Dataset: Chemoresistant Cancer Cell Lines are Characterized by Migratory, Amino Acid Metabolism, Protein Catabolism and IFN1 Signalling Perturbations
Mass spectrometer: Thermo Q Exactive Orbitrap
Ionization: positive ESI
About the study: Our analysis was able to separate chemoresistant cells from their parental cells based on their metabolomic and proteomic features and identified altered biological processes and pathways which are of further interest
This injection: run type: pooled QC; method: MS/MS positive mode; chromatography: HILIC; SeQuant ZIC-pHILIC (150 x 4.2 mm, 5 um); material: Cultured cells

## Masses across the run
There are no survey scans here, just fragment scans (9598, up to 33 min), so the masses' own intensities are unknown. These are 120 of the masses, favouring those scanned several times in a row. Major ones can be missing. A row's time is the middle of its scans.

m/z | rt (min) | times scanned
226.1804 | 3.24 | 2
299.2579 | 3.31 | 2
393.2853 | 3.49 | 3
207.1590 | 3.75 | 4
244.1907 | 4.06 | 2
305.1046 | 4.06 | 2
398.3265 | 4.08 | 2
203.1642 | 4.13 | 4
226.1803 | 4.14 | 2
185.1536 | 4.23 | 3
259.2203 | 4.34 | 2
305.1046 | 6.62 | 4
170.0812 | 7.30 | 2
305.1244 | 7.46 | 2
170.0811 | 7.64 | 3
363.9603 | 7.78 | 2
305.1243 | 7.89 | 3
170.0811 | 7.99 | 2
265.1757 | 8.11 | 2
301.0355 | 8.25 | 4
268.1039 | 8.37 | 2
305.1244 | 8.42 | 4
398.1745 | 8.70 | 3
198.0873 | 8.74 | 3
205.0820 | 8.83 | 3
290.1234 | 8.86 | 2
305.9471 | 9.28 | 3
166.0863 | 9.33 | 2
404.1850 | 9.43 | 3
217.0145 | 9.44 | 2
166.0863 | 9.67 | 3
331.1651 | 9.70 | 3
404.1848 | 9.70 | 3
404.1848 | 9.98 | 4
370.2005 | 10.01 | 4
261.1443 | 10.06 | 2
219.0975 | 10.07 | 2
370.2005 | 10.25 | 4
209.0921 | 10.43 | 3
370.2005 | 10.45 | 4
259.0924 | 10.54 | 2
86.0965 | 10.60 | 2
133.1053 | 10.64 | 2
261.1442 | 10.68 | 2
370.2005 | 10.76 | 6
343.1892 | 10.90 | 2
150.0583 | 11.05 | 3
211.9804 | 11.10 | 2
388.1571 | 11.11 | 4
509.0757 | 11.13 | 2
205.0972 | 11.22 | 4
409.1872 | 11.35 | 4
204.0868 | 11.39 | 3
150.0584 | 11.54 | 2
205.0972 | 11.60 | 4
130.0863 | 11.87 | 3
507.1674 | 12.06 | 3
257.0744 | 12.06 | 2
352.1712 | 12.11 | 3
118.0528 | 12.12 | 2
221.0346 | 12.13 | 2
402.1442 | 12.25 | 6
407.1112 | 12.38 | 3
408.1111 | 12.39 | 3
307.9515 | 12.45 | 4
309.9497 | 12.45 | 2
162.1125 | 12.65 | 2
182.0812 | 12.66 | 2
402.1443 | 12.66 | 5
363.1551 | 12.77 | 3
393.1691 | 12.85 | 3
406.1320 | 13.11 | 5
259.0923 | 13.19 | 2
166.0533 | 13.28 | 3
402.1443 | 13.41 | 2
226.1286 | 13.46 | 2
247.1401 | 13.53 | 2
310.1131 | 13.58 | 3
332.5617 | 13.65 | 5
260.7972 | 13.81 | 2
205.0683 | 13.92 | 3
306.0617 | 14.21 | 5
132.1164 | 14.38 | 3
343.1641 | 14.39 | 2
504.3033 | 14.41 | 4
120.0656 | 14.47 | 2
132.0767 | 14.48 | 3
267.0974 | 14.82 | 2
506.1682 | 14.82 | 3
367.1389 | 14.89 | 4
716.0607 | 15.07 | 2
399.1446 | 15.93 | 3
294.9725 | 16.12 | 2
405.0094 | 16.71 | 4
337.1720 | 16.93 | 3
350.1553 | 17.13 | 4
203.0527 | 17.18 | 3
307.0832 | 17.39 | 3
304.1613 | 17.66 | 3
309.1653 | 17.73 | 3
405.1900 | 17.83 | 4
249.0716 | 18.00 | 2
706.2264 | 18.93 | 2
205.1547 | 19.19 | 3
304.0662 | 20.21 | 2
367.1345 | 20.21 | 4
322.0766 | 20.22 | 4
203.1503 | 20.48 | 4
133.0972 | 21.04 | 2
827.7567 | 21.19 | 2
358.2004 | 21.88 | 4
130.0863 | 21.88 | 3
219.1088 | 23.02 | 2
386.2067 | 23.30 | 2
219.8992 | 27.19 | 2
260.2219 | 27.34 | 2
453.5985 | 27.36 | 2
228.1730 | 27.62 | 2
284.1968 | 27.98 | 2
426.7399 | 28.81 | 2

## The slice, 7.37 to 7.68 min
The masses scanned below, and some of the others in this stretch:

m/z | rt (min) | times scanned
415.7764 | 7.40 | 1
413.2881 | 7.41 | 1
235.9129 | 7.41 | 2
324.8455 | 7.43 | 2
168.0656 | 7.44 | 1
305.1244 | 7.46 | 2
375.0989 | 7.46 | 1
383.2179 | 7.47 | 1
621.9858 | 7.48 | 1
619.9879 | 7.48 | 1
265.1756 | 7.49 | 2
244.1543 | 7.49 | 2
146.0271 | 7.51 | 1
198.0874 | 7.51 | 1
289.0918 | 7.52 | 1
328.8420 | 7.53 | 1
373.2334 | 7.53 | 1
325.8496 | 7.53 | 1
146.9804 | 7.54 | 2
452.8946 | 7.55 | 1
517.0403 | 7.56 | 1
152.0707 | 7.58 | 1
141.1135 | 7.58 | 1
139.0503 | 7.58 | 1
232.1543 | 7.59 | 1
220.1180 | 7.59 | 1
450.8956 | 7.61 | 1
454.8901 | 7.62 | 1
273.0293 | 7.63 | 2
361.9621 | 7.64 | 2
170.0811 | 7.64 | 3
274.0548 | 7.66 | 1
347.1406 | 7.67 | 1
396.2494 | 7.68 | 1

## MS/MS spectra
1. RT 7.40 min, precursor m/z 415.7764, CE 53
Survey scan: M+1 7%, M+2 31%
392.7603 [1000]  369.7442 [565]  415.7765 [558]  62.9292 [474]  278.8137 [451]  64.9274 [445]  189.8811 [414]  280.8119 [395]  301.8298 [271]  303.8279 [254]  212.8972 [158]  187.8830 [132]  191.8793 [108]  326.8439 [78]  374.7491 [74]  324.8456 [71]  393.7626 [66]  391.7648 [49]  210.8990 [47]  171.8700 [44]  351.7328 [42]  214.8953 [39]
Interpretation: Reads as inorganic or metal-containing ion.

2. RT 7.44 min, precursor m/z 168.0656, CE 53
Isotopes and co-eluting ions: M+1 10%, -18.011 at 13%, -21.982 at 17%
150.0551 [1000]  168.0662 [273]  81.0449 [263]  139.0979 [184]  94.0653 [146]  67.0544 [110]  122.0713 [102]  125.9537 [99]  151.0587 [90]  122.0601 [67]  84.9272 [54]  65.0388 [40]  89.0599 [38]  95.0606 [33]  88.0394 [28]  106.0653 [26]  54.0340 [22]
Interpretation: Likely formula C8H9NO3 ([M+H]+, ion C8H10NO3+). Class: Pyridines and derivatives.
Peak formulas, by exact mass: 67.0544 C5H7+; 94.0653 C6H8N+ loss of C2H2O3; 122.0601 C7H8NO+ loss of CH2O2; 150.0551 C8H8NO2+ loss of H2O; 168.0662 C8H10NO3+ (precursor)
Candidates for C8H9NO3 [M+H]+, with the chance of each: 0.14 Pyridoxal, Cc1ncc(CO)c(C=O)c1O; 0.86 not listed

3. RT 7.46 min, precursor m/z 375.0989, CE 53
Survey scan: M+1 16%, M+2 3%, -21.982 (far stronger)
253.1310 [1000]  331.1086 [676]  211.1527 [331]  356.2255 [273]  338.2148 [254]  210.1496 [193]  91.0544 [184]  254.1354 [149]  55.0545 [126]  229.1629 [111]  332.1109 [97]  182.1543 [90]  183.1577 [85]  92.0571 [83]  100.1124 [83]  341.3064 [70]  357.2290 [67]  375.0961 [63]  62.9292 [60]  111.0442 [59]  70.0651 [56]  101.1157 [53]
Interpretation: Tentatively Benzylpenicilloic acid, CC1(C)SC(C(NC(=O)Cc2ccccc2)C(=O)O)NC1C(=O)O (C16H20N2O5S, [M+Na]+). Class: Carboxylic acids and derivatives. This ion alone may not settle the call.
Peak formulas, by exact mass: 55.0545 C4H7+; 70.0651 C4H8N+; 91.0544 C7H7+; 100.1124 C6H14N+; 111.0442 C6H7O2+; 253.1310 C14H18N2NaO+; 331.1086 C15H20N2NaO3S+ loss of CO2; 375.0961 C16H20N2NaO5S+ (precursor)

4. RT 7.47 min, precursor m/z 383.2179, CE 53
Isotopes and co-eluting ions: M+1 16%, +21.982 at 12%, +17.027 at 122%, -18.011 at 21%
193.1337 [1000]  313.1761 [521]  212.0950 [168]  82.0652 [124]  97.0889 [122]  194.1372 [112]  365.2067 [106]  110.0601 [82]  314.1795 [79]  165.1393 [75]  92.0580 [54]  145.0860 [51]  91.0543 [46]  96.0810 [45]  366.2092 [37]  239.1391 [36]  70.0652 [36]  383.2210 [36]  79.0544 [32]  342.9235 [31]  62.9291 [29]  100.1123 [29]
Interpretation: Losses from the precursor: H2O to 365.2067. Ranked ion formulas (unconfirmed): C19H31N2O6+ 0.87. The first would be C19H30N2O6 as [M+H]+. Assuming C19H31N2O6+: fragment formulas: 365.2067 C19H29N2O5+, 313.1761 C15H25N2O5+, 193.1337 C11H17N2O+, 165.1393 C10H17N2+, 145.0860 C7H13O3+, 110.0601 C6H8NO+, 96.0810 C6H10N+, 91.0543 C7H7+, 82.0652 C5H8N+.

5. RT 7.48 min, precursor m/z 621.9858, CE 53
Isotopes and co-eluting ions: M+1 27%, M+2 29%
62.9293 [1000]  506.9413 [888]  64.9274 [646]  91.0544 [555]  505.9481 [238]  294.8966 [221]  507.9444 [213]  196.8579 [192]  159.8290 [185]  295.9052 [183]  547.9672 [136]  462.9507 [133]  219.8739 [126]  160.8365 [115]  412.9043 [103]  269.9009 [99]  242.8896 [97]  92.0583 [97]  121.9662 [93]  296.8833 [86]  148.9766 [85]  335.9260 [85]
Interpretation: Reads as inorganic or metal-containing ion.

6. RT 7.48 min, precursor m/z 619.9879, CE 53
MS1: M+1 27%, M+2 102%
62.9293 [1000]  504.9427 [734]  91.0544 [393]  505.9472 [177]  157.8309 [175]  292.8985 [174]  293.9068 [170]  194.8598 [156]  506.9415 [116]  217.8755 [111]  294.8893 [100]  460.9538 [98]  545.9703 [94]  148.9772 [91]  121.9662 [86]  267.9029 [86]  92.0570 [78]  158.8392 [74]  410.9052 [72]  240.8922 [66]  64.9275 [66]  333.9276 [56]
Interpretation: Reads as inorganic or metal-containing ion.

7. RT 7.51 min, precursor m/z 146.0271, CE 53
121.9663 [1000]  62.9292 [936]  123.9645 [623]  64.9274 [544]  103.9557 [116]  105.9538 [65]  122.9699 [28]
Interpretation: Reads as inorganic or metal-containing ion. The spectrum may be mixed.

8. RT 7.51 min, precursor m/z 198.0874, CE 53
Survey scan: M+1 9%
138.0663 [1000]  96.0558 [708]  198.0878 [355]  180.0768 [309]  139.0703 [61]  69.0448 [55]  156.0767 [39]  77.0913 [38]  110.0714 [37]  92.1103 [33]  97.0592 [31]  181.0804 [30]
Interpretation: Likely formula C8H11N3O3 ([M+H]+, ion C8H12N3O3+).
Peak formulas, by exact mass: 69.0448 C3H5N2+; 96.0558 C4H6N3+; 138.0663 C6H8N3O+ loss of C2H4O2; 180.0768 C8H10N3O2+ loss of H2O; 198.0878 C8H12N3O3+ (precursor)
Candidates for C8H11N3O3 [M+H]+, with the chance of each: 0.19 3-(2-acetamido-1H-imidazol-5-yl)propanoic acid, CC(=O)Nc1ncc(CCC(=O)O)[nH]1; 0.03 CC(=O)Nc1nc[nH]c1CCC(=O)O (in silico); 0.78 not listed

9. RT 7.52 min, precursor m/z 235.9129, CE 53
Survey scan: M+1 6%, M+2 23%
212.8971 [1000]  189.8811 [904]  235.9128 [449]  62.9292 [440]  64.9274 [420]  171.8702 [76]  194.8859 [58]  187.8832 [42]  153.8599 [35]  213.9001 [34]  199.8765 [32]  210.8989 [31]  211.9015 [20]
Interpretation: Reads as inorganic or metal-containing ion.

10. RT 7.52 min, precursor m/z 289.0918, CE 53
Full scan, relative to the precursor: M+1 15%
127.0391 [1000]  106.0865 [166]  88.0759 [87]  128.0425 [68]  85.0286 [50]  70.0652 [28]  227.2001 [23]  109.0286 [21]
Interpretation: Ion formula C12H17O8+; adduct and structure open.
Peak formulas, by exact mass: 85.0286 C4H5O2+; 127.0391 C6H7O3+

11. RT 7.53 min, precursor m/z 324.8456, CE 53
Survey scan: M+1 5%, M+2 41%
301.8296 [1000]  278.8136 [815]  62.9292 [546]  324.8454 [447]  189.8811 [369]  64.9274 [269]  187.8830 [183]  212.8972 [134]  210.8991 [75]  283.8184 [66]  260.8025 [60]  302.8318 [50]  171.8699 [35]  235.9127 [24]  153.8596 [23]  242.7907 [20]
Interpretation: Reads as inorganic or metal-containing ion.

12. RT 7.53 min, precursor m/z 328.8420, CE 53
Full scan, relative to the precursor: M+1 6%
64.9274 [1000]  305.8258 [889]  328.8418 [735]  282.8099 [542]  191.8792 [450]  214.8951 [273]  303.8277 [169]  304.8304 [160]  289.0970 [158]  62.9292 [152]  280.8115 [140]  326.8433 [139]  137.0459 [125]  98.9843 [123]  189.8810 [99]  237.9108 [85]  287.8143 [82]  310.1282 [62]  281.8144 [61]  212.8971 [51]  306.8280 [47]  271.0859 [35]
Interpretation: Reads as inorganic or metal-containing ion.

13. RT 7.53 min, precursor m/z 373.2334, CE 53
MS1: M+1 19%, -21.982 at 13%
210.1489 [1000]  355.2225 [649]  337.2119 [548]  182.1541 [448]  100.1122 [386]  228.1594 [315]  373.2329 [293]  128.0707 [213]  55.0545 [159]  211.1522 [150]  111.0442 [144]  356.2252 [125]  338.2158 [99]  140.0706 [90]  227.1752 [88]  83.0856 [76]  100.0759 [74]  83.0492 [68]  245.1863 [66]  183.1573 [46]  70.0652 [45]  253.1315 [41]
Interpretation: [M+H]+ of C18H32N2O6, probably O=C(O)CCCCC(=O)NCCCCCCNC(=O)CCCCC(=O)O.
Peak formulas, by exact mass: 55.0545 C4H7+; 70.0652 C4H8N+; 83.0492 C5H7O+; 83.0856 C6H11+; 100.0759 C5H10NO+; 100.1122 C6H14N+; 111.0442 C6H7O2+; 128.0707 C6H10NO2+; 140.0706 C7H10NO2+; 182.1541 C11H20NO+; 210.1489 C12H20NO2+; 227.1752 C12H23N2O2+; 228.1594 C12H22NO3+ (piece *CCCCCCNC(=O)CCCCC(=O)O); 245.1863 C12H25N2O3+ (piece *NCCCCCCNC(=O)CCCCC(=O)O); 337.2119 C18H29N2O4+ loss of 2 H2O; 355.2225 C18H31N2O5+ loss of H2O; 373.2329 C18H33N2O6+ (precursor)
Candidates for C18H32N2O6 [M+H]+, with the chance of each: 0.76 O=C(O)CCCCC(=O)NCCCCCCNC(=O)CCCCC(=O)O; 0.24 not listed

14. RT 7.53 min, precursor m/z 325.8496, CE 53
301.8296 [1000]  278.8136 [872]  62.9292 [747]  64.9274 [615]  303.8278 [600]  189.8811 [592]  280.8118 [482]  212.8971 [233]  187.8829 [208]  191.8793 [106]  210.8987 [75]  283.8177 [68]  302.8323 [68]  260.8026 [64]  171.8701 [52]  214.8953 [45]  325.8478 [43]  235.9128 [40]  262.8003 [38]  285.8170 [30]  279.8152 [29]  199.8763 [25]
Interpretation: Reads as inorganic or metal-containing ion.

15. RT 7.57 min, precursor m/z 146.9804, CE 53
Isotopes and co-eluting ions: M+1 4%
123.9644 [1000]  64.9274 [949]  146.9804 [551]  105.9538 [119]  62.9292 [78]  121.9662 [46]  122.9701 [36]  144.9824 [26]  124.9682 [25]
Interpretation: Reads as inorganic or metal-containing ion.

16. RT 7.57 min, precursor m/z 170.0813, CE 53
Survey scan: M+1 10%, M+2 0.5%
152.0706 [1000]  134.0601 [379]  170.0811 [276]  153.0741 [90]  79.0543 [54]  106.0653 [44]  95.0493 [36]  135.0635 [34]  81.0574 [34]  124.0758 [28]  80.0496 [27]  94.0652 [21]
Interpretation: pyridoxine, C8H11NO3, [M+H]+, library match (level 2). SMILES Cc1ncc(CO)c(CO)c1O.
Peak formulas, by exact mass: 79.0543 C6H7+ loss of C2H5NO3; 80.0496 C5H6N+ loss of C3H6O3; 94.0652 C6H8N+ loss of C2H4O3; 95.0493 C6H7O+ loss of C2H5NO2; 106.0653 C7H8N+ loss of CH2O2 + H2O; 124.0758 C7H10NO+ loss of CH2O2; 134.0601 C8H8NO+ loss of 2 H2O; 152.0706 C8H10NO2+ loss of H2O; 170.0811 C8H12NO3+ (precursor)

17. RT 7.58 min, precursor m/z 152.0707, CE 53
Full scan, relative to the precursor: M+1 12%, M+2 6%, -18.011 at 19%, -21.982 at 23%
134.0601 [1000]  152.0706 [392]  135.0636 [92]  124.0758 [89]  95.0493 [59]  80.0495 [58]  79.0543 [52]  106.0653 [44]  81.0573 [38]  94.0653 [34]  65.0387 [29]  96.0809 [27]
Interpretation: Appears at about the same time as scan 16, and together they fit one molecule, C8H11NO3, as [M+H]+ there and [M+H-H2O]+ here. The ion is then C8H10NO2+.
Peak formulas, by exact mass: 79.0543 C6H7+ loss of C2H3NO2; 80.0495 C5H6N+ loss of C3H4O2; 95.0493 C6H7O+ loss of C2H3NO; 106.0653 C7H8N+ loss of CH2O2; 124.0758 C7H10NO+ loss of CO; 134.0601 C8H8NO+ loss of H2O; 152.0706 C8H10NO2+ (precursor)

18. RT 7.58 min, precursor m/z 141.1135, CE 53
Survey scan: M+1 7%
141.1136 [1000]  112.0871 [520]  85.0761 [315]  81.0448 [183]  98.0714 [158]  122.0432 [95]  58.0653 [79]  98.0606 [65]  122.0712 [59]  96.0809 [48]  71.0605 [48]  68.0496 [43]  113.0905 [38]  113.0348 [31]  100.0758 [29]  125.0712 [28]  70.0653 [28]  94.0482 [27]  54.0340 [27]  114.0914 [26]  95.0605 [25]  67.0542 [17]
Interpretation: Ion formula C6H13N4+; adduct and structure open.
Peak formulas, by exact mass: 54.0340 C3H4N+ loss of C3H9N3; 58.0653 C3H8N+ loss of C3H5N3; 68.0496 C4H6N+ loss of C2H7N3; 70.0653 C4H8N+ loss of C2H5N3; 71.0605 C3H7N2+ loss of C3H6N2; 81.0448 C4H5N2+ loss of C2H8N2; 85.0761 C4H9N2+ loss of C2H4N2; 95.0605 C5H7N2+ loss of CH6N2; 98.0714 C4H8N3+ loss of C2H5N; 112.0871 C5H10N3+ loss of CH3N; 141.1136 C6H13N4+ (precursor)
Candidates for C6H12N4 [M+H]+, with the chance of each: 0.16 Methenamine, C1N2CN3CN1CN(C2)C3; 0.08 1,3,5,7-tetrazatricyclo[5.1.1.13,5]decane, C1N2CN1CN1CN(C1)C2; 0.03 1,3,5-triazatricyclo[3.3.1.03,7]nonan-7-amine, NC12CN3CN(CN1C3)C2; 0.73 not listed

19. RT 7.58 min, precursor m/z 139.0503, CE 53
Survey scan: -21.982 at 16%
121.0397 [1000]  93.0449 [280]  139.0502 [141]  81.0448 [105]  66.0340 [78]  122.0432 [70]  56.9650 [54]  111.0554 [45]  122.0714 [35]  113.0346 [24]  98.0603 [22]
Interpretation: Tentatively Urocanic acid, O=C(O)C=Cc1cnc[nH]1 (C6H6N2O2, [M+H]+).
Peak formulas, by exact mass: 66.0340 C4H4N+ loss of C2H3NO2; 81.0448 C4H5N2+ loss of C2H2O2; 93.0449 C5H5N2+ loss of CH2O2; 111.0554 C5H7N2O+ loss of CO; 121.0397 C6H5N2O+ loss of H2O; 139.0502 C6H7N2O2+ (precursor)
Candidates for C6H6N2O2 [M+H]+, with the chance of each: 0.65 Urocanic acid, O=C(O)C=Cc1cnc[nH]1; 0.18 1H-1,4-diazepine-6-carboxylic acid, O=C(O)C1=CNC=CN=C1; 0.17 not listed

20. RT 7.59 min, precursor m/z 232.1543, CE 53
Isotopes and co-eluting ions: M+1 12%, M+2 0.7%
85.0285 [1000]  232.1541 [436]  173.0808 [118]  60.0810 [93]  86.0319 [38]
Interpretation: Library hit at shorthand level: CAR 4:0 | C11H21NO4 | [M+H]+. Compound class: acylcarnitine.
Peak formulas, by exact mass: 60.0810 C3H10N+; 85.0285 C4H5O2+; 173.0808 C8H13O4+ loss of C3H9N; 232.1541 C11H22NO4+ (precursor)

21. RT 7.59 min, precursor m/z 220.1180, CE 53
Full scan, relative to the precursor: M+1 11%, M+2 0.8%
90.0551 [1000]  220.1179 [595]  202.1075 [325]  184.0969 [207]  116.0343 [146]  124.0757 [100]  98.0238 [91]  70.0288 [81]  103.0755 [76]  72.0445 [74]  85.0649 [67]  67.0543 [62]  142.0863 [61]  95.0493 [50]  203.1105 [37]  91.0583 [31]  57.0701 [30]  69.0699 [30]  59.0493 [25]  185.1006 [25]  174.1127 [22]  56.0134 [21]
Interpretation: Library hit: pantothenic acid; C9H17NO5; [M+H]+; C(=O)(NCCC(=O)O)C(O)C(C)(C)CO.
Peak formulas, by exact mass: 57.0701 C4H9+; 59.0493 C3H7O+; 67.0543 C5H7+; 69.0699 C5H9+; 70.0288 C3H4NO+; 72.0445 C3H6NO+; 85.0649 C5H9O+; 90.0551 C3H8NO2+; 95.0493 C6H7O+; 98.0238 C4H4NO2+; 103.0755 C5H11O2+ (piece *C(O)C(C)(C)CO); 116.0343 C4H6NO3+ (piece *C(=O)NCCC(=O)O); 124.0757 C7H10NO+; 142.0863 C7H12NO2+ loss of C2H6O3; 174.1127 C8H16NO3+ loss of CH2O2; 184.0969 C9H14NO3+ loss of 2 H2O; 202.1075 C9H16NO4+ loss of H2O; 220.1179 C9H18NO5+ (precursor)

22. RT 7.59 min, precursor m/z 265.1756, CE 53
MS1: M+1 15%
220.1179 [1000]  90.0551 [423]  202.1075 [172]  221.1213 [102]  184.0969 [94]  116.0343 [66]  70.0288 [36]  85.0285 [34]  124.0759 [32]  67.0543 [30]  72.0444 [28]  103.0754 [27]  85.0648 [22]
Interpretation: Ion formula C11H25N2O5+; adduct and structure open. Class: Carboxylic acids and derivatives.
Peak formulas, by exact mass: 90.0551 C3H8NO2+; 116.0343 C4H6NO3+; 184.0969 C9H14NO3+; 202.1075 C9H16NO4+; 220.1179 C9H18NO5+ loss of C2H7N

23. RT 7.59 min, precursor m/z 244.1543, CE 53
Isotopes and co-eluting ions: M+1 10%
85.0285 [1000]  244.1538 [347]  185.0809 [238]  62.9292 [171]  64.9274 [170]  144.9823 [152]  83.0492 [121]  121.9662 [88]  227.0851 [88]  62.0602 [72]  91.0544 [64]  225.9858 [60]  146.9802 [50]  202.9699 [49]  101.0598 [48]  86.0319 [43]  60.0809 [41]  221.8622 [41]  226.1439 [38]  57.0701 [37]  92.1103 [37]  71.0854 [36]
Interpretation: Lipid: CAR 5:1 (C12H21NO4, [M+H]+).
Peak formulas, by exact mass: 60.0809 C3H10N+; 62.0602 C2H8NO+; 83.0492 C5H7O+; 85.0285 C4H5O2+; 91.0544 C7H7+; 101.0598 C5H9O2+; 185.0809 C9H13O4+ loss of C3H9N; 244.1538 C12H22NO4+ (precursor)

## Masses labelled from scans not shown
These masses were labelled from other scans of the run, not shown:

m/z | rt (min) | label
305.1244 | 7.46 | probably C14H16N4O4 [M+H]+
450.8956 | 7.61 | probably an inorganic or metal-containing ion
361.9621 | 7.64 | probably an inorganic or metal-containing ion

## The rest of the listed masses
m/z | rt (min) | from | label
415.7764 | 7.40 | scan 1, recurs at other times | probably an inorganic or metal-containing ion (perhaps background, or a peak's tail)
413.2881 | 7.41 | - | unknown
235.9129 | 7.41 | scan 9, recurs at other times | probably an inorganic or metal-containing ion (perhaps background, or a peak's tail)
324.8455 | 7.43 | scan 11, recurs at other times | probably an inorganic or metal-containing ion (perhaps background, or a peak's tail)
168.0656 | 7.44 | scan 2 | probably C8H9NO3 [M+H]+
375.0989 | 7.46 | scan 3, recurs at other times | tentatively Benzylpenicilloic acid, C16H20N2O5S [M+Na]+ (perhaps background, or a peak's tail)
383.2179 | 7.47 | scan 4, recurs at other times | unknown (perhaps background, or a peak's tail)
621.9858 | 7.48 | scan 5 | probably an inorganic or metal-containing ion
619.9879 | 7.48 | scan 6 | probably an inorganic or metal-containing ion
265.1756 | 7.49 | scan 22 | C11H25N2O5+
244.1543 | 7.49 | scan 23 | CAR 5:1, C12H21NO4 [M+H]+
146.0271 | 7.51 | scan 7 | probably an inorganic or metal-containing ion
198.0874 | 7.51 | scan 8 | probably C8H11N3O3 [M+H]+
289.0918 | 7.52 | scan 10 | C12H17O8+
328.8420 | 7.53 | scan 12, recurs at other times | probably an inorganic or metal-containing ion (perhaps background, or a peak's tail)
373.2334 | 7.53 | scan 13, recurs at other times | likely O=C(O)CCCCC(=O)NCCCCCCNC(=O)CCCCC(=O)O, C18H32N2O6 [M+H]+, usually a lab contaminant (perhaps background, or a peak's tail)
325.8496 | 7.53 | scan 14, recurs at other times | probably an inorganic or metal-containing ion (perhaps background, or a peak's tail)
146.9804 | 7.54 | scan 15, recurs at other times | probably an inorganic or metal-containing ion (perhaps background, or a peak's tail)
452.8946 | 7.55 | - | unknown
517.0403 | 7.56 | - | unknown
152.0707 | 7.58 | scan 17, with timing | probably [M+H-H2O]+ of the molecule that gives 170.0811 (putatively pyridoxine)
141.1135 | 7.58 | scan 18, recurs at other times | C6H13N4+ (perhaps background, or a peak's tail)
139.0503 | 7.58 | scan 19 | tentatively Urocanic acid, C6H6N2O2 [M+H]+
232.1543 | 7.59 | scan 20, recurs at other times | putatively CAR 4:0, C11H21NO4 [M+H]+ (perhaps background, or a peak's tail)
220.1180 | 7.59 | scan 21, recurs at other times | putatively pantothenic acid, C9H17NO5 [M+H]+ (perhaps background, or a peak's tail)
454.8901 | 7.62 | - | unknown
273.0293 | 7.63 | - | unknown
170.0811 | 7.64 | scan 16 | putatively pyridoxine, C8H11NO3 [M+H]+
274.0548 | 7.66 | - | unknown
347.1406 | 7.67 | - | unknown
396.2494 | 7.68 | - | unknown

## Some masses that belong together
- At 7.64 min, 2 masses probably come from one molecule, putatively pyridoxine (C8H11NO3): 170.0811 [M+H]+ and 152.0707 [M+H-H2O]+.